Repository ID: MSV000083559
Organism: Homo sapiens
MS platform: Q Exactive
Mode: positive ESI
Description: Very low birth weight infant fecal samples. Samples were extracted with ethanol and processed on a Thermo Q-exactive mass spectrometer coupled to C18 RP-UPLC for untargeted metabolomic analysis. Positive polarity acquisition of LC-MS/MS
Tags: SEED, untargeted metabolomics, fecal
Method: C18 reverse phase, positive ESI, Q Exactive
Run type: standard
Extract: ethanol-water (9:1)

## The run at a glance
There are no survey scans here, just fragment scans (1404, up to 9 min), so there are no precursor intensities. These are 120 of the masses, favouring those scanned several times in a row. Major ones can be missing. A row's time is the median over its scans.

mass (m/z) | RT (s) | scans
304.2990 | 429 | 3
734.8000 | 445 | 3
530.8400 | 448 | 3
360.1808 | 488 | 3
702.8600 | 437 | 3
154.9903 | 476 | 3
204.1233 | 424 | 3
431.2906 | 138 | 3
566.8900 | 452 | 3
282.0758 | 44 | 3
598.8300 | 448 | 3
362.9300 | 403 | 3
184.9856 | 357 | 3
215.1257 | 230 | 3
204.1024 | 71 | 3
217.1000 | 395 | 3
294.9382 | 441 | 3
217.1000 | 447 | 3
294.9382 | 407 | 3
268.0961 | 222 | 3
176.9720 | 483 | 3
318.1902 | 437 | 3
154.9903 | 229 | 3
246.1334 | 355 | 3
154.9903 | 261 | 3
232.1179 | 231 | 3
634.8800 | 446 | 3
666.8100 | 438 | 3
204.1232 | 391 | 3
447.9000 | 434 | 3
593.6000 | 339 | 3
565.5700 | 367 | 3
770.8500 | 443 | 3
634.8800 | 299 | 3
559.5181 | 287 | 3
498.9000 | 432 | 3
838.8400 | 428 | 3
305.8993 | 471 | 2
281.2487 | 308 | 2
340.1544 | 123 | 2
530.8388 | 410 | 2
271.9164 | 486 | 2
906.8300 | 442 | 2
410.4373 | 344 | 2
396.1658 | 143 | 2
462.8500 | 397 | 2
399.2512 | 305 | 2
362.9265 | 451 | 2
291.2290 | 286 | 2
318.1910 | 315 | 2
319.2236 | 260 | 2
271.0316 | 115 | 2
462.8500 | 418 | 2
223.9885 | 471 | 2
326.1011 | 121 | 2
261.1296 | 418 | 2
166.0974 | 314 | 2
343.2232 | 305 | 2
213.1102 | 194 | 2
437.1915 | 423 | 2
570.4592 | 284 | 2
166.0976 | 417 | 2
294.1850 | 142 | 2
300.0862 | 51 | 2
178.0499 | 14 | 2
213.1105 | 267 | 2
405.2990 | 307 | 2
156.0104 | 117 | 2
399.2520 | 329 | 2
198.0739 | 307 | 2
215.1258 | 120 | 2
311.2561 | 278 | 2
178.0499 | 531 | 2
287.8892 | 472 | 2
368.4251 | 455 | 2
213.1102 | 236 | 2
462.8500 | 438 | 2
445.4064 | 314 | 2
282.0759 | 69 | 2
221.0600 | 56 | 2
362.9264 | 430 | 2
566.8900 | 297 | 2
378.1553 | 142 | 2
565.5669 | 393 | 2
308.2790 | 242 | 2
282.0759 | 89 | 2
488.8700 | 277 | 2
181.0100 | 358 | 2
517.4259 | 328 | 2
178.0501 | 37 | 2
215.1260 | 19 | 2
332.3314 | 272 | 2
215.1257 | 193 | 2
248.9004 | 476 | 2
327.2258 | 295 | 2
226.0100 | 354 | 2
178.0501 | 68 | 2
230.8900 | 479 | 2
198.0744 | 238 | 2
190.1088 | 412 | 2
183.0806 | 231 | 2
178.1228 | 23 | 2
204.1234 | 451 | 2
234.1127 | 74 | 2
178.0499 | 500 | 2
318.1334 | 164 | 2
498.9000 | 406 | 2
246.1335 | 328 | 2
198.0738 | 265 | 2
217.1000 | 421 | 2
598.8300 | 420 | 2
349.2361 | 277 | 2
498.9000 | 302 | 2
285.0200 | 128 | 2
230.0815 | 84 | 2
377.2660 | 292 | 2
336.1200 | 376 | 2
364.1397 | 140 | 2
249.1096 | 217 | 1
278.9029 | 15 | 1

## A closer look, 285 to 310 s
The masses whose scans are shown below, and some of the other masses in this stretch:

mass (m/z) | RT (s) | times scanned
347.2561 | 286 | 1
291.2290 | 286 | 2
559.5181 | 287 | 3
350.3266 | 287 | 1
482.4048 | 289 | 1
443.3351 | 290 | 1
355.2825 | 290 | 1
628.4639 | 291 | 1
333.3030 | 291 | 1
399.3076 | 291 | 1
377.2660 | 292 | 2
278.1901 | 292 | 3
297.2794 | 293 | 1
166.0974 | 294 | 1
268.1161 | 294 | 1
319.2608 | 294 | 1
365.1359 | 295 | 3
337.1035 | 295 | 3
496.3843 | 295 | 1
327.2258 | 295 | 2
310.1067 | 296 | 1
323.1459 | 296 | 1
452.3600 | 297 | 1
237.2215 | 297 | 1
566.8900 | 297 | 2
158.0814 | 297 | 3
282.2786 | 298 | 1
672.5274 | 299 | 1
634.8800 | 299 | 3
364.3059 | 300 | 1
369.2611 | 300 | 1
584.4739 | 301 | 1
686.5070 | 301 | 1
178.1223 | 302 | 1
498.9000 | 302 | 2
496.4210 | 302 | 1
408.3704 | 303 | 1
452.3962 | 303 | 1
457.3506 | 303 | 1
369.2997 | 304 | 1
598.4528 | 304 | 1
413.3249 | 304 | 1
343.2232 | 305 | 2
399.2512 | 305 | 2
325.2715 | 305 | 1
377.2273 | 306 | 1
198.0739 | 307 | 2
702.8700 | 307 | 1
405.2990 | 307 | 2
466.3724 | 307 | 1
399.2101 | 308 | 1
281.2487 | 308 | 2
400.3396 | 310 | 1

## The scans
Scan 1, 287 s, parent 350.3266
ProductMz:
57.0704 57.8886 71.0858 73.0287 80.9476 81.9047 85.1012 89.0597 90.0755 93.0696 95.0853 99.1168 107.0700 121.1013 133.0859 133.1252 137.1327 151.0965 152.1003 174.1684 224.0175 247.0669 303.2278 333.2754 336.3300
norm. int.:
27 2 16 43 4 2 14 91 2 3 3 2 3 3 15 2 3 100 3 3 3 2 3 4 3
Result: [M+NH4]+ of C19H40O4; a weak lead is 2-[2-(2-tridecoxyethoxy)ethoxy]ethanol, CCCCCCCCCCCCCOCCOCCOCCO or something close to it. Estimated probability 0.63.
Assigned peaks:
  57.0704: C4H9+
  71.0858: C5H11+
  73.0287: C3H5O2+
  85.1012: C6H13+
  151.0965: C6H15O4+

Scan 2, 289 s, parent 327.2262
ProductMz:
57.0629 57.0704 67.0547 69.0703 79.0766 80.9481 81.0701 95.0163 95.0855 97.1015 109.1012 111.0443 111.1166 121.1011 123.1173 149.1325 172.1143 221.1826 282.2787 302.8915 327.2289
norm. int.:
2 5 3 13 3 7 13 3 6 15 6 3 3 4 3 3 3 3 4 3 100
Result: Low-mass fragments fit 149.1325 C11H17+, 123.1173 C9H15+, 121.1011 C9H13+, 111.1166 C8H15+, 111.0443 C6H7O2+, 109.1012 C8H13+, 97.1015 C7H13+, 95.0855 C7H11+, 81.0701 C6H9+, 69.0703 C5H9+, 67.0547 C5H7+, 57.0704 C4H9+. Formula: undetermined. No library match.

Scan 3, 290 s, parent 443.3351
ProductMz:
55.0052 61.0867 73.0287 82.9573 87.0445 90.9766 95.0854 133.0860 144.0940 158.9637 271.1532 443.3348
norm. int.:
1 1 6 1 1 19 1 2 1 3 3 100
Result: The ion is C23H48NaO6+. Another ion of the same compound would help confirm this.

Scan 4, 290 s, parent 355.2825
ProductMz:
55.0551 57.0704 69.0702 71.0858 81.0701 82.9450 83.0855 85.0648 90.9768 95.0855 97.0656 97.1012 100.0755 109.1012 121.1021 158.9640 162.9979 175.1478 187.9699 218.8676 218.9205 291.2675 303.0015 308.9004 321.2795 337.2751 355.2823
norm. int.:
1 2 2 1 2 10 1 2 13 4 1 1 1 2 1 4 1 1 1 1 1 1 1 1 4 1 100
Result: Comes out with scan 1, and the two masses fit one molecule, C19H40O4, as [M+NH4]+ there and [M+Na]+ here. Without that clue: Best ion formula, uncertain: C21H39O4+. A better scan would help confirm this.

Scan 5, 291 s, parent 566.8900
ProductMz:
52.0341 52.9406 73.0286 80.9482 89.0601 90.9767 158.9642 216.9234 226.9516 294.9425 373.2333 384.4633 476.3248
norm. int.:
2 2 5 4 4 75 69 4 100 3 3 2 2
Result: Reads as salt cluster ion. Estimated probability 0.80.

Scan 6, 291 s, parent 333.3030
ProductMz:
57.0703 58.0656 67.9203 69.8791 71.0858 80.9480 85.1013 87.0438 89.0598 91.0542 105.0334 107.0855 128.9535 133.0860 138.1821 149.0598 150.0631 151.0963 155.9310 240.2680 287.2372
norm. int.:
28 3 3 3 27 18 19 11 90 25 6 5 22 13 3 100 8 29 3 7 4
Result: Low-mass fragments fit 91.0542 C7H7+, 89.0598 C4H9O2+, 87.0438 C4H7O2+, 85.1013 C6H13+, 71.0858 C5H11+, 57.0703 C4H9+. Commonly read as 91.0542 (benzyl or tropylium), 89.0598 (polyethylene glycol unit), though other structures fit. Formula: undetermined. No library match.

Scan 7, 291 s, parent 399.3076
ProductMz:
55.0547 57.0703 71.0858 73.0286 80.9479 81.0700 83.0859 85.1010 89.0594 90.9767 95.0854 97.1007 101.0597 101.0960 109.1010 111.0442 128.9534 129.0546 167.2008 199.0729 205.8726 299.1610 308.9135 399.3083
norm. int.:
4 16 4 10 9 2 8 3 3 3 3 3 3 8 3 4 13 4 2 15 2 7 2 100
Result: Likely formula C21H44O5 ([M+Na]+, ion C21H44NaO5+). Another ion of the same compound would help confirm this. Estimated probability 0.83.
Assigned peaks:
  55.0547: C4H7+
  57.0703: C4H9+
  71.0858: C5H11+
  73.0286: C3H5O2+
  81.0700: C6H9+
  83.0859: C6H11+
  85.1010: C6H13+
  95.0854: C7H11+
  97.1007: C7H13+
  101.0597: C5H9O2+
  101.0960: C6H13O+
  109.1010: C8H13+
  111.0442: C6H7O2+
  129.0546: C6H9O3+
  399.3083: C21H44NaO5+ precursor

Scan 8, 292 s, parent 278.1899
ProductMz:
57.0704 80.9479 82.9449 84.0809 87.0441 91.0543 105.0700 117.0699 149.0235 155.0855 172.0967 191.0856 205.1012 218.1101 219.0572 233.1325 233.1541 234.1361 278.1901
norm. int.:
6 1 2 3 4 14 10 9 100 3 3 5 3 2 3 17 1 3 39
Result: The ion is C20H24N+. Much of the strong signal is not assigned to this ion.

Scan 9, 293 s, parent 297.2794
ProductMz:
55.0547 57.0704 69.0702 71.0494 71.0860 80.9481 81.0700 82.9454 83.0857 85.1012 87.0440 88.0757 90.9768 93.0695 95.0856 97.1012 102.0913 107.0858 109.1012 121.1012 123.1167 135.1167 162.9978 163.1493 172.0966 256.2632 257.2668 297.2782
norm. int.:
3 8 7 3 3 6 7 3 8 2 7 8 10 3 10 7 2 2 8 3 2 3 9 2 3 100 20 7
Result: Likely formula C19H36O2 ([M+H]+, ion C19H37O2+). Much of the strong signal is not assigned to this ion.

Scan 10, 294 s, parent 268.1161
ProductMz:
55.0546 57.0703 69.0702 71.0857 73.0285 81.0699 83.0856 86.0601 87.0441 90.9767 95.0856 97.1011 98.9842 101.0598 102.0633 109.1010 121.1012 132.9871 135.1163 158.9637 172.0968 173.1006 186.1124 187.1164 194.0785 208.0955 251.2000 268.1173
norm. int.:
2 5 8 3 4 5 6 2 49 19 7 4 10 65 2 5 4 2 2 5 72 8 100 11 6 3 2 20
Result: Low-mass fragments fit 109.1010 C8H13+, 95.0856 C7H11+, 87.0441 C4H7O2+, 83.0856 C6H11+, 81.0699 C6H9+, 69.0702 C5H9+. Candidate ion formulas, none certain: C13H18NO5+ 0.08. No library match.

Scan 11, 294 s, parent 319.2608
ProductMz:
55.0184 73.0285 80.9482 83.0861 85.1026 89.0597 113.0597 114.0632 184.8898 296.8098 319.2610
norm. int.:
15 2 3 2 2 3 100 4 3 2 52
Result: Elutes with scan 9, and together they fit one molecule, C19H36O2, as [M+H]+ there and [M+Na]+ here. Going by this scan only: Low-mass fragments fit 55.0184 C3H3O+. Candidate ion formulas, none certain: C19H36NaO2+ 0.12. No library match.

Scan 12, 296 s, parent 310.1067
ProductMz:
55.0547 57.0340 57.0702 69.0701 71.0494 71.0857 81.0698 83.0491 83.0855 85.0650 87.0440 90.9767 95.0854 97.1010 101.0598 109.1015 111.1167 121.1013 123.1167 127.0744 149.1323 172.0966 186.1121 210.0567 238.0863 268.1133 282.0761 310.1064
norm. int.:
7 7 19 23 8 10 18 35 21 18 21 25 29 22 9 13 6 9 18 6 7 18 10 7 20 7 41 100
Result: Best ion formula, uncertain: C18H16NO4+. A better scan would help confirm this. Estimated probability 0.76.
Assigned peaks:
  55.0547: C4H7+
  57.0340: C3H5O+
  57.0702: C4H9+
  69.0701: C5H9+
  71.0494: C4H7O+
  81.0698: C6H9+
  83.0491: C5H7O+
  85.0650: C5H9O+
  87.0440: C4H7O2+
  101.0598: C5H9O2+
  238.0863: C15H12NO2+ (C3H4O2 lost)
  282.0761: C16H12NO4+ (C2H4 lost)
  310.1064: C18H16NO4+ precursor

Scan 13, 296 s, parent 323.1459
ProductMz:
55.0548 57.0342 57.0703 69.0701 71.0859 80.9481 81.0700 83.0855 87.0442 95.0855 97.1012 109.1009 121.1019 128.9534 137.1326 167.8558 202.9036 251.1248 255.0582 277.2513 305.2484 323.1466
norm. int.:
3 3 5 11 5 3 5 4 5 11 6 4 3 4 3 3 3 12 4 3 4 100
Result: Best ion formula, uncertain: C15H24NaO6+. Estimated probability 0.51.
Assigned peaks:
  55.0548: C4H7+
  57.0342: C3H5O+
  57.0703: C4H9+
  69.0701: C5H9+
  71.0859: C5H11+
  81.0700: C6H9+
  83.0855: C6H11+
  87.0442: C4H7O2+
  95.0855: C7H11+
  97.1012: C7H13+
  109.1009: C8H13+
  121.1019: C9H13+
  137.1326: C10H17+
  251.1248: C12H20NaO4+ (C3H4O2 lost)
  323.1466: C15H24NaO6+ precursor

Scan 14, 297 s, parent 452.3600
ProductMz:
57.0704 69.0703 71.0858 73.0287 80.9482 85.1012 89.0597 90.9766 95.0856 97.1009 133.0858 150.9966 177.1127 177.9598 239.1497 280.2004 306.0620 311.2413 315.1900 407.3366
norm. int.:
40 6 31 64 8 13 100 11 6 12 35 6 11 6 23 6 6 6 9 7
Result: Likely formula C23H46O7 ([M+NH4]+, ion C23H50NO7+). Estimated probability 0.86. Likely class: Carboxylic acids and derivatives.
Assigned peaks:
  57.0704: C4H9+
  69.0703: C5H9+
  71.0858: C5H11+
  73.0287: C3H5O2+
  85.1012: C6H13+
  89.0597: C4H9O2+
  95.0856: C7H11+
  97.1009: C7H13+
  133.0858: C6H13O3+
  177.1127: C8H17O4+
  239.1497: C10H23O6+
  407.3366: C22H47O6+ (CH3NO lost)
Structure candidates for C23H46O7 [M+NH4]+, most likely first:
  CCCCCCCCCCCCOCCOCCOCCOCCOCCOC=O (in silico), p=0.09
  C=CCCCCCCCCCOCCOCCOCCOCCOCCOCCO, p=0.07
  none of these, p=0.84

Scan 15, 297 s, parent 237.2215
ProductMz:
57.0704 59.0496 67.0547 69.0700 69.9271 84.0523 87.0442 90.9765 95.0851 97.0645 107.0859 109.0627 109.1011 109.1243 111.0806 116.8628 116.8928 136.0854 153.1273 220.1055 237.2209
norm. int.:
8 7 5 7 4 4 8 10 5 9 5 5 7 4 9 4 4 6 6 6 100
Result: Best ion formula, uncertain: C16H29O+. Estimated probability 0.79.
Assigned peaks:
  57.0704: C4H9+
  59.0496: C3H7O+
  67.0547: C5H7+
  69.0700: C5H9+
  95.0851: C7H11+
  97.0645: C6H9O+
  107.0859: C8H11+
  109.1011: C8H13+
  111.0806: C7H11O+
  153.1273: C10H17O+ (C6H12 lost)
  237.2209: C16H29O+ precursor
Structure candidates for C16H28O [M+H]+, most likely first:
  Ambroxide, CC1(C)CCCC2(C)C1CCC1(C)OCCC12, p=0.38
  5,8a-dipropyl-decahydronaphthalen-1-one, CCCC1CCCC2(CCC)C(=O)CCCC12, p=0.04
  2,4-dibutyl-6,6-dimethylbicyclo[3.1.0]hexan-3-one, CCCCC1C(=O)C(CCCC)C2C1C2(C)C, p=0.04
  none of these, p=0.54

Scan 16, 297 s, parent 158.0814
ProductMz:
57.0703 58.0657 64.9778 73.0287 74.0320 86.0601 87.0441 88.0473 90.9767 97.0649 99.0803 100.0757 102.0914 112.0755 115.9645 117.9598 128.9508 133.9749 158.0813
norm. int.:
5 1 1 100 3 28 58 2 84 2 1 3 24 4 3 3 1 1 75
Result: Best ion formula, uncertain: C7H12NO3+. Estimated probability 0.81.
Assigned peaks:
  57.0703: C4H9+
  73.0287: C3H5O2+ (C4H7NO lost)
  86.0601: C4H8NO+ (C3H4O2 lost)
  87.0441: C4H7O2+ (C3H5NO lost)
  102.0914: C5H12NO+ (C2O2 lost)
  158.0813: C7H12NO3+ precursor

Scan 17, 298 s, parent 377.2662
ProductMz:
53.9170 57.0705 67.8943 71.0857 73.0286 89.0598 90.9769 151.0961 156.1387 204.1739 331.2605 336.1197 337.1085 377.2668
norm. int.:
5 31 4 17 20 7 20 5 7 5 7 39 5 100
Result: Elutes with scan 1, and the two masses fit one molecule, C19H40O4, as [M+NH4]+ there and [M+2Na-H]+ here. From this scan alone: Best ion formula, uncertain: C21H38NaO4+. Another ion of the same compound would help confirm this. Estimated probability 0.87.
Assigned peaks:
  57.0705: C4H9+
  71.0857: C5H11+
  73.0286: C3H5O2+
  151.0961: C6H15O4+
  331.2605: C20H36NaO2+ (CH2O2 lost)
  377.2668: C21H38NaO4+ precursor

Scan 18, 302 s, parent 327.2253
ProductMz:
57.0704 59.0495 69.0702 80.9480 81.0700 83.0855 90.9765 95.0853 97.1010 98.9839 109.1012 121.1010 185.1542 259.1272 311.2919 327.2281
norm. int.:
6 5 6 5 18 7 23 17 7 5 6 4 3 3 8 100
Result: Low-mass fragments fit 121.1010 C9H13+, 109.1012 C8H13+, 97.1010 C7H13+, 95.0853 C7H11+, 83.0855 C6H11+, 81.0700 C6H9+, 69.0702 C5H9+, 59.0495 C3H7O+, 57.0704 C4H9+. Formula: undetermined. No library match.

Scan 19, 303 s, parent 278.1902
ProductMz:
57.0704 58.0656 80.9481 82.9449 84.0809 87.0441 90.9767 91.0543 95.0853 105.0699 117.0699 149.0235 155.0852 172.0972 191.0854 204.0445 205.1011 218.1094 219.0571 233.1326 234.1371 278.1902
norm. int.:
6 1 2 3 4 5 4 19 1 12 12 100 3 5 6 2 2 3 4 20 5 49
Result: The ion is C20H24N+.

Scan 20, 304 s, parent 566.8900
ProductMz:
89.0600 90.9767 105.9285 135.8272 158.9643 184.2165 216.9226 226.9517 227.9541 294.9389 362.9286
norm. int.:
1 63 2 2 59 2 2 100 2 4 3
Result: Reads as salt cluster ion. Estimated probability 0.80.

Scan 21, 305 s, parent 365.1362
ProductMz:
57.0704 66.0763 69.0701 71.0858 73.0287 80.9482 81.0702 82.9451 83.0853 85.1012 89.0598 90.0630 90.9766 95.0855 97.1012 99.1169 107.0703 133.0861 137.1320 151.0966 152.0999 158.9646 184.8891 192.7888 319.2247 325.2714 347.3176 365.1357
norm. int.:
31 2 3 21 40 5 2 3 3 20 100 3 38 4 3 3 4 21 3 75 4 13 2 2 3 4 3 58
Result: Best ion formula, uncertain: C20H22NaO5+. Another ion of the same compound would help confirm this. Estimated probability 0.67.
Assigned peaks:
  57.0704: C4H9+
  71.0858: C5H11+
  73.0287: C3H5O2+
  85.1012: C6H13+
  151.0966: C6H15O4+
  365.1357: C20H22NaO5+ precursor

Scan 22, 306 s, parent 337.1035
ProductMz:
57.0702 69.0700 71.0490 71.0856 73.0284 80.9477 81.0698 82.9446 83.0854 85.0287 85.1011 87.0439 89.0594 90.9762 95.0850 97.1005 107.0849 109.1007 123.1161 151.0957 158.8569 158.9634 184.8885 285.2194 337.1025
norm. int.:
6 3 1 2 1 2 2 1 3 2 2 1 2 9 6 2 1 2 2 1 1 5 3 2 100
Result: Likely formula C18H18O5 ([M+Na]+, ion C18H18NaO5+). A better scan would help confirm this. Estimated probability 0.80.
Assigned peaks:
  57.0702: C4H9+
  69.0700: C5H9+
  71.0490: C4H7O+
  71.0856: C5H11+
  73.0284: C3H5O2+
  81.0698: C6H9+
  83.0854: C6H11+
  85.0287: C4H5O2+
  85.1011: C6H13+
  87.0439: C4H7O2+
  95.0850: C7H11+
  97.1005: C7H13+
  107.0849: C8H11+
  109.1007: C8H13+
  337.1025: C18H18NaO5+ precursor

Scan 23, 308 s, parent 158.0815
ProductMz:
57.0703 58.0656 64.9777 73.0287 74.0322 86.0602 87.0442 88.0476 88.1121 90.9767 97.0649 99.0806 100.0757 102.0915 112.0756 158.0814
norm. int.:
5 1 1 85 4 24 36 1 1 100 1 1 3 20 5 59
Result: Best ion formula, uncertain: C7H12NO3+. Estimated probability 0.81.
Assigned peaks:
  57.0703: C4H9+
  73.0287: C3H5O2+ (C4H7NO lost)
  86.0602: C4H8NO+ (C3H4O2 lost)
  87.0442: C4H7O2+ (C3H5NO lost)
  102.0915: C5H12NO+ (C2O2 lost)
  112.0756: C6H10NO+ (CH2O2 lost)
  158.0814: C7H12NO3+ precursor

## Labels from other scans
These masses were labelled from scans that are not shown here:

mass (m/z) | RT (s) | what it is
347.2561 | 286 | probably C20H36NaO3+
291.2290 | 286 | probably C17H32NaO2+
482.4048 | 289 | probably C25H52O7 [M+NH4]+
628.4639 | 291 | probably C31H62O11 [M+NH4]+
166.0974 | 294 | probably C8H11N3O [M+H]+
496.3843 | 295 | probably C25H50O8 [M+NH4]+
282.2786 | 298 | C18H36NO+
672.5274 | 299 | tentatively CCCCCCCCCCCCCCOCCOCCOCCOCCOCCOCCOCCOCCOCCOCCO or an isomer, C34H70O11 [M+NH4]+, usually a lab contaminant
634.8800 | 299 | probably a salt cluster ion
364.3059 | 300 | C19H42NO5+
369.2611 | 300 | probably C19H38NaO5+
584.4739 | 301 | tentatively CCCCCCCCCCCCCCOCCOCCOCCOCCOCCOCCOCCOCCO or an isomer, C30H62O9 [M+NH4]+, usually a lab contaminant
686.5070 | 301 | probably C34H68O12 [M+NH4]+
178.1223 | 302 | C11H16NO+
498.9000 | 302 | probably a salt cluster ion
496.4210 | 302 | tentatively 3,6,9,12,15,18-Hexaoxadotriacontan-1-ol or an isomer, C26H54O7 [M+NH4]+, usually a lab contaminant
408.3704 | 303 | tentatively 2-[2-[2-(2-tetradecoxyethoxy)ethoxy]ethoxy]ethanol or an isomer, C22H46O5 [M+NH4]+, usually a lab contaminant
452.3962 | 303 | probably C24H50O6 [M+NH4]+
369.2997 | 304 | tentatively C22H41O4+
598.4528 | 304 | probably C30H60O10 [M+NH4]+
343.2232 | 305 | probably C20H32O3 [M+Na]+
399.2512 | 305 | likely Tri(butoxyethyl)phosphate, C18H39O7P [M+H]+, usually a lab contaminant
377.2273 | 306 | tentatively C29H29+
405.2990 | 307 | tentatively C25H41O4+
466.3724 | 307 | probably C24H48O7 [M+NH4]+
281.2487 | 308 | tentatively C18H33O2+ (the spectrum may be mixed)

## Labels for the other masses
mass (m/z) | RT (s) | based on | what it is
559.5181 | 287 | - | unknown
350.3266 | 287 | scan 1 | tentatively 2-[2-(2-tridecoxyethoxy)ethoxy]ethanol or an isomer, C19H40O4 [M+NH4]+, usually a lab contaminant
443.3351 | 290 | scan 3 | probably C23H48NaO6+
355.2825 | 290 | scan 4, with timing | tentatively C21H39O4+, though it may just be [M+Na]+ of the molecule that gives 350.3266 (tentatively 2-[2-(2-tridecoxyethoxy)ethoxy]ethanol or an isomer), usually a lab contaminant
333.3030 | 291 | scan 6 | unknown
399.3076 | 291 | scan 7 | probably C21H44O5 [M+Na]+
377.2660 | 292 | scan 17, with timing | tentatively C21H38NaO4+, though it may just be [M+2Na-H]+ of the molecule that gives 350.3266 (tentatively 2-[2-(2-tridecoxyethoxy)ethoxy]ethanol or an isomer), usually a lab contaminant
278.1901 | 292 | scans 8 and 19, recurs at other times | probably C20H24N+ (the spectrum may be mixed) (perhaps background, or a peak's tail)
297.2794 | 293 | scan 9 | probably C19H36O2 [M+H]+ (the spectrum may be mixed)
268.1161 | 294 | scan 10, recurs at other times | unknown (perhaps background, or a peak's tail)
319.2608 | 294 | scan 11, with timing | probably [M+Na]+ of the molecule that gives 297.2794 (C19H36O2)
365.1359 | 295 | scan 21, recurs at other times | tentatively C20H22NaO5+ (perhaps background, or a peak's tail)
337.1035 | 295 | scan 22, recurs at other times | probably C18H18O5 [M+Na]+ (perhaps background, or a peak's tail)
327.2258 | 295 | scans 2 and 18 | unknown
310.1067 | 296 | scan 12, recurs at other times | tentatively C18H16NO4+ (perhaps background, or a peak's tail)
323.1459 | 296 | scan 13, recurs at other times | tentatively C15H24NaO6+ (perhaps background, or a peak's tail)
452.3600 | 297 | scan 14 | probably C23H46O7 [M+NH4]+
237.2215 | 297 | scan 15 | tentatively C16H29O+
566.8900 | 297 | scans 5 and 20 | probably a salt cluster ion
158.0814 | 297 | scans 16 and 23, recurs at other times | tentatively C7H12NO3+ (perhaps background, or a peak's tail)
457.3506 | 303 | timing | probably [M+Na]+ of the molecule that gives 452.3962 (C24H50O6)
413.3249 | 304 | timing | probably [M+Na]+ of the molecule that gives 408.3704 (C22H46O5), usually a lab contaminant
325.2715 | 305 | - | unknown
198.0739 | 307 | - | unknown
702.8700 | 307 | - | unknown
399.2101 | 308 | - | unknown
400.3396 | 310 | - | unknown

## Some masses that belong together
- At 293 s, 2 masses probably come from one molecule, C19H36O2: 297.2794 [M+H]+ and 319.2608 [M+Na]+.
- At 303 s, 2 masses probably come from one molecule, tentatively 2-[2-[2-(2-tetradecoxyethoxy)ethoxy]ethoxy]ethanol or an isomer (C22H46O5), usually a lab contaminant: 408.3704 [M+NH4]+ and 413.3249 [M+Na]+.
- At 303 s, 2 masses probably come from one molecule, C24H50O6: 452.3962 [M+NH4]+ and 457.3506 [M+Na]+.